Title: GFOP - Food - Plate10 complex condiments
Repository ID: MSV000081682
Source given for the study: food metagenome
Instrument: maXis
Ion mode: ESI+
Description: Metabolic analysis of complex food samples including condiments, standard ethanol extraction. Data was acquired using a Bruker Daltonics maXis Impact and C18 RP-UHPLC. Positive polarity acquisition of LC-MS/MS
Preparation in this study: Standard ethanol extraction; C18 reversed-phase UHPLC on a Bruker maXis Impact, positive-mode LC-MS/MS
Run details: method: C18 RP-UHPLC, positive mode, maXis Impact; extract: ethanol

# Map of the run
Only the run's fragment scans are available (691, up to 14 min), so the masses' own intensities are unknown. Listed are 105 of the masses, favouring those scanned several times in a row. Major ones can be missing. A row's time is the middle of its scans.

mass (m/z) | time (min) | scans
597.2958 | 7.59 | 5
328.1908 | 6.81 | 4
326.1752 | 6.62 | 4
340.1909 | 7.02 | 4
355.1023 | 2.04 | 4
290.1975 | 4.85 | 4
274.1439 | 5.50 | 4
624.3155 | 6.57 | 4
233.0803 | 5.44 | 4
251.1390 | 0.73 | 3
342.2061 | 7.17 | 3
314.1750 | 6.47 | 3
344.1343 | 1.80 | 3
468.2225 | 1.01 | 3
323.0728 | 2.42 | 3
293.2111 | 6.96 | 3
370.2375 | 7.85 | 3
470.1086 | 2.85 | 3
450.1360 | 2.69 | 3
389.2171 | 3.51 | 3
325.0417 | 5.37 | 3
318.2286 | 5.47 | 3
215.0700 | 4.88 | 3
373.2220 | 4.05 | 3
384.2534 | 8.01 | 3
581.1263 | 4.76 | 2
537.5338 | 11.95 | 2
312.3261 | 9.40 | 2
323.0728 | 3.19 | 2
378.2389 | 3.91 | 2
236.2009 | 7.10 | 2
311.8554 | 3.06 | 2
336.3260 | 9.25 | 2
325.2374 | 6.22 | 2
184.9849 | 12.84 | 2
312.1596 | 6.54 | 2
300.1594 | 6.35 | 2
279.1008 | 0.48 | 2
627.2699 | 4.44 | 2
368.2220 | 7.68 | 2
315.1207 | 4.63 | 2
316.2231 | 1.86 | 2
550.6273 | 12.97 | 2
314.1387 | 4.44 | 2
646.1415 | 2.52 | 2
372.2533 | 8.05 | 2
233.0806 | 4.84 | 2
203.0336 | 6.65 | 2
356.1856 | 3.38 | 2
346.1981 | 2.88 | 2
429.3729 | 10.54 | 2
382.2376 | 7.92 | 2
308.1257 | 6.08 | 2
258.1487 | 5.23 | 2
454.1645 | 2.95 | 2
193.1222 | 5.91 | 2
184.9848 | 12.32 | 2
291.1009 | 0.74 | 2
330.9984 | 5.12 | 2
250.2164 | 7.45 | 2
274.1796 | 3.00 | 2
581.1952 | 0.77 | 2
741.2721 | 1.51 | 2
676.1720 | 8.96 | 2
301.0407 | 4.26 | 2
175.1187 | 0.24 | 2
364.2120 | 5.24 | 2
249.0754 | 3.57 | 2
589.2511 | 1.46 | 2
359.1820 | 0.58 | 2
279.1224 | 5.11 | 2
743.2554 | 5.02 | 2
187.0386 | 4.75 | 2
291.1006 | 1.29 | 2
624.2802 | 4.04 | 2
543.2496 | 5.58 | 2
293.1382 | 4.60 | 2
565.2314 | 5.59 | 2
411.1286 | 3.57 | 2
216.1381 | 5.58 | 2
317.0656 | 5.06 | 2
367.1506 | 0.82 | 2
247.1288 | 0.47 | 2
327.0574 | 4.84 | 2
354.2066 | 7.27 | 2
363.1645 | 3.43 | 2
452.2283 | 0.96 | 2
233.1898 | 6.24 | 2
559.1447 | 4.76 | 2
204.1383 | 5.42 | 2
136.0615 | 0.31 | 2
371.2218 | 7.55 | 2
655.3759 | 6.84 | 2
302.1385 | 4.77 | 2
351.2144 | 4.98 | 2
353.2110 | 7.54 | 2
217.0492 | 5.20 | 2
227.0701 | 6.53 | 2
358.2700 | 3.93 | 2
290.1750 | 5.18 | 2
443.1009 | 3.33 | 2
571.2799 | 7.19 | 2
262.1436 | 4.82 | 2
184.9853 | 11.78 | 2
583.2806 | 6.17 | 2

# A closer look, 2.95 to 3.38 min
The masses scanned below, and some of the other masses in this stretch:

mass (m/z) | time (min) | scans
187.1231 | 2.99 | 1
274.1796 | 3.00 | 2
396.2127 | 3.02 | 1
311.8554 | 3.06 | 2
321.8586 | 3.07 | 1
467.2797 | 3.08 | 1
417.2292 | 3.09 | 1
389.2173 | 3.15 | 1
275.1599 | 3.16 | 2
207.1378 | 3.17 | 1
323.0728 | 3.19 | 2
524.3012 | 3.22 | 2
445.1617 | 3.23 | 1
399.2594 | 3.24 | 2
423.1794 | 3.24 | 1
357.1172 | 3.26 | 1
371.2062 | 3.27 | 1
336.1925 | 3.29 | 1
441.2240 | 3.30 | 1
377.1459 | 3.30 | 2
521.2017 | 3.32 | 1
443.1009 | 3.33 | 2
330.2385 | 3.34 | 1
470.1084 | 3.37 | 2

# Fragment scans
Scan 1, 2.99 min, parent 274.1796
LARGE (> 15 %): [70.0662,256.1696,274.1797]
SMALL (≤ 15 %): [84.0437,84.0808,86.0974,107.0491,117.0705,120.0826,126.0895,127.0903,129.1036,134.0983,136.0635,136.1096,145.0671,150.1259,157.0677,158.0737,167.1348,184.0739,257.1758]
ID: Precursor loses H2O to 256.1696. Small ions: 107.0491 C7H7O+, 84.0808 C5H10N+, 84.0437 C4H6NO+. Possible markers: 84.0808 (lysine or pipecolate immonium).

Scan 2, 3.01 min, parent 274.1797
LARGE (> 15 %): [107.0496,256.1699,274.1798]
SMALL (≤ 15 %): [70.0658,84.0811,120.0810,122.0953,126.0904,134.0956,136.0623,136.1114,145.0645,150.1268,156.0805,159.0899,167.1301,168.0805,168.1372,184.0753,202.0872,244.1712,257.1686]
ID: Small ions: 156.0805 C11H10N+, 150.1268 C10H16N+, 136.1114 C9H14N+, 134.0956 C9H12N+, 120.0810 C8H10N+, 84.0811 C5H10N+.

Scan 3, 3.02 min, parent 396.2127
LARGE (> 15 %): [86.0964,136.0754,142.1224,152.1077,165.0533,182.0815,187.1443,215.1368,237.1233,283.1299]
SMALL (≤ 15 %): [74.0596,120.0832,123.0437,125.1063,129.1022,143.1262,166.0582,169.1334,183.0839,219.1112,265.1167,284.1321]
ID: [M+H]+ of C19H29N3O6; a weak lead is Ile-Thr-Tyr, CCC(C)C(N)C(=O)NC(C(=O)NC(Cc1ccc(O)cc1)C(=O)O)C(C)O or something close to it. Confidence 0.52. Class: Polypeptides.
Peaks: 74.0596: C3H8NO+; 86.0964: C5H12N+; 123.0437: C7H7O2+; 125.1063: C7H13N2+; 129.1022: C6H13N2O+; 136.0754: C8H10NO+; 142.1224: C8H16NO+; 169.1334: C9H17N2O+; 182.0815: C9H12NO3+; 187.1443: C9H19N2O2+; 237.1233: C12H17N2O3+; 265.1167: C13H17N2O4+; 283.1299: C16H17N3O2+•
Chance of each structure for C19H29N3O6 [M+H]+: Ile-Thr-Tyr, CCC(C)C(N)C(=O)NC(C(=O)NC(Cc1ccc(O)cc1)C(=O)O)C(C)O (8%); Leu-Thr-Tyr, CC(C)CC(N)C(=O)NC(C(=O)NC(Cc1ccc(O)cc1)C(=O)O)C(C)O (6%); none of these (86%)

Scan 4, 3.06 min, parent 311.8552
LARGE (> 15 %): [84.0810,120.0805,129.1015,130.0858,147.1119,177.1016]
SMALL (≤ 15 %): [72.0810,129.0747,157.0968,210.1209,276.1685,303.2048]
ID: Small ions: 84.0810 C5H10N+, 72.0810 C4H10N+. Possible markers: 84.0810 (lysine or pipecolate immonium).

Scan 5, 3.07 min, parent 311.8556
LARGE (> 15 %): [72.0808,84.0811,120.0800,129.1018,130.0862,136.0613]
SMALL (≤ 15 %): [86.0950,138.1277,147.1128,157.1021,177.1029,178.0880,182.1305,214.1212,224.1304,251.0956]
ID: Small ions: 84.0811 C5H10N+, 72.0808 C4H10N+. Possible markers: 84.0811 (lysine or pipecolate immonium).

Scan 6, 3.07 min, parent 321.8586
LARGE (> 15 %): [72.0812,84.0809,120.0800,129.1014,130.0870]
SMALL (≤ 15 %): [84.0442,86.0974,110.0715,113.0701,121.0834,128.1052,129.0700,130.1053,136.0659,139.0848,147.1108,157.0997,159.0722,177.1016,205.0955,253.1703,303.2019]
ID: Small ions: 120.0800 C8H10N+, 113.0701 C5H9N2O+, 84.0809 C5H10N+, 84.0442 C4H6NO+, 72.0812 C4H10N+. Possible markers: 120.0800 (phenylalanine immonium), 84.0809 (lysine or pipecolate immonium).

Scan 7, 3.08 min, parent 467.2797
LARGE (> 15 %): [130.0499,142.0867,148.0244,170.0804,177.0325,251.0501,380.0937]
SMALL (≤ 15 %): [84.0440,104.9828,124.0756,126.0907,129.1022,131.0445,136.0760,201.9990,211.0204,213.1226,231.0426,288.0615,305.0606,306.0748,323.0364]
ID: Small ions: 170.0804 C8H12NO3+, 130.0499 C5H8NO3+, 129.1022 C6H13N2O+, 124.0756 C7H10NO+, 84.0440 C4H6NO+.

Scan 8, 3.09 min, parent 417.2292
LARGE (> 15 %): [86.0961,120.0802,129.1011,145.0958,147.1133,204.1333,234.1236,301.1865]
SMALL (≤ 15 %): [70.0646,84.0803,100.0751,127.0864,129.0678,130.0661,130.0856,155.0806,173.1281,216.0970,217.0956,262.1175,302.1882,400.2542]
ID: Small ions: 173.1281 C8H17N2O2+, 130.0856 C6H12NO2+, 127.0864 C6H11N2O+, 120.0802 C8H10N+, 100.0751 C5H10NO+, 86.0961 C5H12N+, 84.0803 C5H10N+, 70.0646 C4H8N+. Possible markers: 120.0802 (phenylalanine immonium), 86.0961 (leucine or isoleucine immonium).

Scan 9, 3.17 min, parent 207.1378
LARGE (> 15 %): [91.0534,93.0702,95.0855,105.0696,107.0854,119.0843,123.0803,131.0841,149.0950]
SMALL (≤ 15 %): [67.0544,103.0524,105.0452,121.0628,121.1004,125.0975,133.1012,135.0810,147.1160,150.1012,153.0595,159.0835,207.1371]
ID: Ion C13H19O2+, likely [M+H]+ of C13H18O2; structure open. Confidence 0.80.
Peaks: 67.0544: C5H7+; 91.0534: C7H7+; 93.0702: C7H9+; 95.0855: C7H11+; 105.0696: C8H9+; 107.0854: C8H11+; 119.0843: C9H11+; 121.1004: C9H13+; 123.0803: C8H11O+; 133.1012: C10H13+; 135.0810: C9H11O+; 147.1160: C11H15+; 149.0950: C10H13O+; 207.1371: C13H19O2+ (precursor)
Chance of each structure for C13H18O2 [M+H]+: 4-Oxo-b-ionone, CC(=O)C=CC1=C(C)C(=O)CCC1(C)C (6%); 3,5,5-trimethyl-4-[(E)-3-oxobut-1-enyl]cyclohex-3-en-1-one, CC(=O)C=CC1=C(C)CC(=O)CC1(C)C (4%); none of these (90%)

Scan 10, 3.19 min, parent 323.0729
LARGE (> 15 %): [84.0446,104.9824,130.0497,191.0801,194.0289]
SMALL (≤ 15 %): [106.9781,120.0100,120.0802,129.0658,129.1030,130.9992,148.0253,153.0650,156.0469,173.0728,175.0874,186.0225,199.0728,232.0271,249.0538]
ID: [M+H]+ of C11H18N2O5S2, probably gamma-glutamyl-S-allylmercaptocysteine, C=CCSSCC(NC(=O)CCC(N)C(=O)O)C(=O)O. Confidence 0.74. Class: Carboxylic acids and derivatives.
Peaks: 84.0446: C4H6NO+; 120.0802: C8H10N+; 129.0658: C5H9N2O2+; 130.0497: C5H8NO3+ (*C(=O)CCC(N)C(=O)O); 148.0253: C5H10NS2+; 153.0650: C7H9N2O2+; 156.0469: C7H10NOS+; 186.0225: C7H8NO3S+; 191.0801: C10H11N2O2+; 232.0271: C8H10NO5S+; 249.0538: C8H13N2O5S+ (*SCC(NC(=O)CCC(N)C(=O)O)C(=O)O)
Chance of each structure for C11H18N2O5S2 [M+H]+: gamma-glutamyl-S-allylmercaptocysteine, C=CCSSCC(NC(=O)CCC(N)C(=O)O)C(=O)O (74%); none of these (26%)

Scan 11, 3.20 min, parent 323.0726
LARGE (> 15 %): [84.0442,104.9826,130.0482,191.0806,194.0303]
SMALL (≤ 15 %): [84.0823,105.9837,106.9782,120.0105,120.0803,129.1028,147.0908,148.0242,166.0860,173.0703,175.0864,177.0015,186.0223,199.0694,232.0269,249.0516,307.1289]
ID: Tentatively gamma-glutamyl-S-allylmercaptocysteine, C=CCSSCC(NC(=O)CCC(N)C(=O)O)C(=O)O (C11H18N2O5S2, [M+H]+). Confidence 0.70.
Peaks: 84.0442: C4H6NO+; 120.0105: C3H6NO2S+; 120.0803: C8H10N+; 129.1028: C6H13N2O+; 147.0908: C9H11N2+; 166.0860: C9H12NO2+; 173.0703: C10H9N2O+; 175.0864: C10H11N2O+; 186.0223: C7H8NO3S+; 191.0806: C10H11N2O2+; 194.0303: C6H12NO2S2+; 232.0269: C8H10NO5S+
Chance of each structure for C11H18N2O5S2 [M+H]+: gamma-glutamyl-S-allylmercaptocysteine, C=CCSSCC(NC(=O)CCC(N)C(=O)O)C(=O)O (70%); none of these (30%)

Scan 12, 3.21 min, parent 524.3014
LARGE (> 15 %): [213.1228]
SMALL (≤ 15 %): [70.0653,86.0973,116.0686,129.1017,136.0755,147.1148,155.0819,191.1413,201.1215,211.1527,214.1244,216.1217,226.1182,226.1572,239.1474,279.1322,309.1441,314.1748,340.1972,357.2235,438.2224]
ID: Small ions: 129.1017 C6H13N2O+, 70.0653 C4H8N+.

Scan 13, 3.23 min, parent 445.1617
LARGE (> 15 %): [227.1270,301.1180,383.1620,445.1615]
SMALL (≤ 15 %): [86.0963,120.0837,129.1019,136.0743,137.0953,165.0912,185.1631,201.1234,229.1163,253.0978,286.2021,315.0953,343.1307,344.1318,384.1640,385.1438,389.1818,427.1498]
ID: Precursor loses H2O to 427.1498. Small ions: 165.0912 C10H13O2+, 129.1019 C6H13N2O+, 86.0963 C5H12N+. Possible markers: 86.0963 (leucine or isoleucine immonium).

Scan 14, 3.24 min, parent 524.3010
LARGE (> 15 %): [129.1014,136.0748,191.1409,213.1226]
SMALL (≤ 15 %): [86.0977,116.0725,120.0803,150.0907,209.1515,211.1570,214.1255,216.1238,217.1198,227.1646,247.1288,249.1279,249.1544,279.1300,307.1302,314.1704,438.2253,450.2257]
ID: Small ions: 150.0907 C9H12NO+, 120.0803 C8H10N+.

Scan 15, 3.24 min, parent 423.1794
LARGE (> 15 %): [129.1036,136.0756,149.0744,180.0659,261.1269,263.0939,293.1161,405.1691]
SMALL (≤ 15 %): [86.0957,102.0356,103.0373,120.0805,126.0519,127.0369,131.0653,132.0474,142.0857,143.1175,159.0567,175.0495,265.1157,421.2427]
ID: Candidate ion formulas, none certain: C17H31N2O8S+ 0.26. Precursor loses H2O to 405.1691, C6H10O5 to 261.1269. Small ions: 143.1175 C7H15N2O+, 142.0857 C7H12NO2+, 136.0756 C8H10NO+, 120.0805 C8H10N+, 86.0957 C5H12N+. Possible markers: 136.0756 (tyrosine immonium).

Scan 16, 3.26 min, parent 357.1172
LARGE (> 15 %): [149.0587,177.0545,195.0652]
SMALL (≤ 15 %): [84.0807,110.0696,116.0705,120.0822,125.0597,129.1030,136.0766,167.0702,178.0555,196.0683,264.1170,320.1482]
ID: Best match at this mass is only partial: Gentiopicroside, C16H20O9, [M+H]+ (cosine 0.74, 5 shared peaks). Precursor loses C6H10O5 to 195.0652, C6H12O6 to 177.0545. Small ions: 167.0702 C9H11O3+, 125.0597 C7H9O2+, 116.0705 C5H10NO2+.

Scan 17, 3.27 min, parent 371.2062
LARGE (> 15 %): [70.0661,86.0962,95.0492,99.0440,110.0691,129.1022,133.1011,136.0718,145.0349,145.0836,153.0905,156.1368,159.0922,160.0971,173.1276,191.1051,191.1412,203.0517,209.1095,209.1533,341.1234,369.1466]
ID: Precursor loses C6H10O5 to 209.1533. Small ions: 133.1011 C10H13+, 129.1022 C6H13N2O+, 99.0440 C5H7O2+, 95.0492 C6H7O+, 86.0962 C5H12N+. Possible markers: 86.0962 (leucine or isoleucine immonium).

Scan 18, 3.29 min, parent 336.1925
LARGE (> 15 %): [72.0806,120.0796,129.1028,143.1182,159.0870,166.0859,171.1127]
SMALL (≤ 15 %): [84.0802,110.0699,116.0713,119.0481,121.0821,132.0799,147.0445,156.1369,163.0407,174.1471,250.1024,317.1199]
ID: [M+H]+ of C17H25N3O4; a weak lead is Ala-Val-Phe, CC(N)C(=O)NC(C(=O)NC(Cc1ccccc1)C(=O)O)C(C)C or something close to it. Confidence 0.52. Class: Polypeptides.
Peaks: 72.0806: C4H10N+; 84.0802: C5H10N+; 119.0481: C8H7O+; 120.0796: C8H10N+; 129.1028: C6H13N2O+; 132.0799: C9H10N+; 143.1182: C7H15N2O+; 147.0445: C9H7O2+; 166.0859: C9H12NO2+; 171.1127: C8H15N2O2+
Chance of each structure for C17H25N3O4 [M+H]+: Ala-Val-Phe, CC(N)C(=O)NC(C(=O)NC(Cc1ccccc1)C(=O)O)C(C)C (25%); Val-Ala-Phe, CC(NC(=O)C(N)C(C)C)C(=O)NC(Cc1ccccc1)C(=O)O (7%); none of these (68%)

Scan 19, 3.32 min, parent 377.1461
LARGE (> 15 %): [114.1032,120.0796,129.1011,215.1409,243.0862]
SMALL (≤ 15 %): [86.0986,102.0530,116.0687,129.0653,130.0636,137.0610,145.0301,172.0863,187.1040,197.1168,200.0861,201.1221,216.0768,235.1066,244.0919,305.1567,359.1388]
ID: Tentatively Riboflavin, Cc1cc2nc3c(=O)[nH]c(=O)nc-3n(CC(O)C(O)C(O)CO)c2cc1C (C17H20N4O6, [M+H]+). Confidence 0.58. Class: Pteridines and derivatives.
Peaks: 120.0796: C8H10N+; 129.0653: C5H9N2O2+; 129.1011: C6H13N2O+; 172.0863: C10H10N3+; 197.1168: C11H17O3+; 201.1221: C9H17N2O3+; 215.1409: C13H17N3+•; 216.0768: C11H10N3O2+; 235.1066: C12H15N2O3+
Chance of each structure for C17H20N4O6 [M+H]+: Riboflavin, Cc1cc2nc3c(=O)[nH]c(=O)nc-3n(CC(O)C(O)C(O)CO)c2cc1C (58%); Cc1ccc2c(nc3c(=O)[nH]c(=O)nc-3n2CC(O)C(O)C(O)CO)c1C (4%); none of these (38%)

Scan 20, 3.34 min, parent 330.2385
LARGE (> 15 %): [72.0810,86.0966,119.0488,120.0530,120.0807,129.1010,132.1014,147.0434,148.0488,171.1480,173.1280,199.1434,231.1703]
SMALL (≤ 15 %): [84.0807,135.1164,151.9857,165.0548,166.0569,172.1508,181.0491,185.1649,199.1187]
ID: Ion C16H32N3O4+, likely [M+H]+ of C16H31N3O4; structure open. Confidence 0.78.
Peaks: 72.0810: C4H10N+; 84.0807: C5H10N+; 86.0966: C5H12N+; 119.0488: C8H7O+; 120.0807: C8H10N+; 129.1010: C6H13N2O+; 132.1014: C6H14NO2+; 135.1164: C10H15+; 147.0434: C9H7O2+; 165.0548: C9H9O3+; 171.1480: C9H19N2O+; 173.1280: C8H17N2O2+; 181.0491: C9H9O4+; 185.1649: C10H21N2O+; 199.1434: C10H19N2O2+; 231.1703: C11H23N2O3+
Chance of each structure for C16H31N3O4 [M+H]+: Val-Val-Ile, CCC(C)C(NC(=O)C(NC(=O)C(N)C(C)C)C(C)C)C(=O)O (20%); Val-Val-Leu, CC(C)CC(NC(=O)C(NC(=O)C(N)C(C)C)C(C)C)C(=O)O (6%); none of these (74%)

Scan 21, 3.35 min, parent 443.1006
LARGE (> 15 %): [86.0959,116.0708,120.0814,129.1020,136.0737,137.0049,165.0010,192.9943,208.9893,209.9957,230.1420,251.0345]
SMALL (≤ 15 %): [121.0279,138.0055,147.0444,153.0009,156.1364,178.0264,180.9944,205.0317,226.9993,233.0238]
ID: Small ions: 129.1020 C6H13N2O+, 116.0708 C5H10NO2+, 86.0959 C5H12N+. Possible markers: 86.0959 (leucine or isoleucine immonium).

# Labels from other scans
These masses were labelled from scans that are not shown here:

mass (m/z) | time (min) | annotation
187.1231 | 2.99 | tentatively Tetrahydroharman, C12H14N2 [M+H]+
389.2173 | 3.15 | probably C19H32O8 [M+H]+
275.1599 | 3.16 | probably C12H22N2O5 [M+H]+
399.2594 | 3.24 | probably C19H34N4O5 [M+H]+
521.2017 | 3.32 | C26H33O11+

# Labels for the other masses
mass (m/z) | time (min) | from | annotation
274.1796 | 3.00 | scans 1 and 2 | unlabelled
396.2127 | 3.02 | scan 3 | tentatively Ile-Thr-Tyr or an isomer, C19H29N3O6 [M+H]+
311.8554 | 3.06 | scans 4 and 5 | unlabelled
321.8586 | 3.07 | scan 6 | unlabelled
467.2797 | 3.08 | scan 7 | unlabelled
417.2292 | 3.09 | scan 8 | unlabelled
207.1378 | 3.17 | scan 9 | probably C13H18O2 [M+H]+
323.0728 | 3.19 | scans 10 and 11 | likely gamma-glutamyl-S-allylmercaptocysteine, C11H18N2O5S2 [M+H]+
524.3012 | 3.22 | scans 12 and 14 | unlabelled
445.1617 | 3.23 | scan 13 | unlabelled
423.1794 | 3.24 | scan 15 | unlabelled
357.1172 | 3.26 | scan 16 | unlabelled
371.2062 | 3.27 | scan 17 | unlabelled
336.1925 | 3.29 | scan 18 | tentatively Ala-Val-Phe or an isomer, C17H25N3O4 [M+H]+
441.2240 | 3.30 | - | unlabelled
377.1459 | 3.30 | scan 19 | tentatively Riboflavin, C17H20N4O6 [M+H]+
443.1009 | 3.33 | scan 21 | unlabelled
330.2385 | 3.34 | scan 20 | probably C16H31N3O4 [M+H]+
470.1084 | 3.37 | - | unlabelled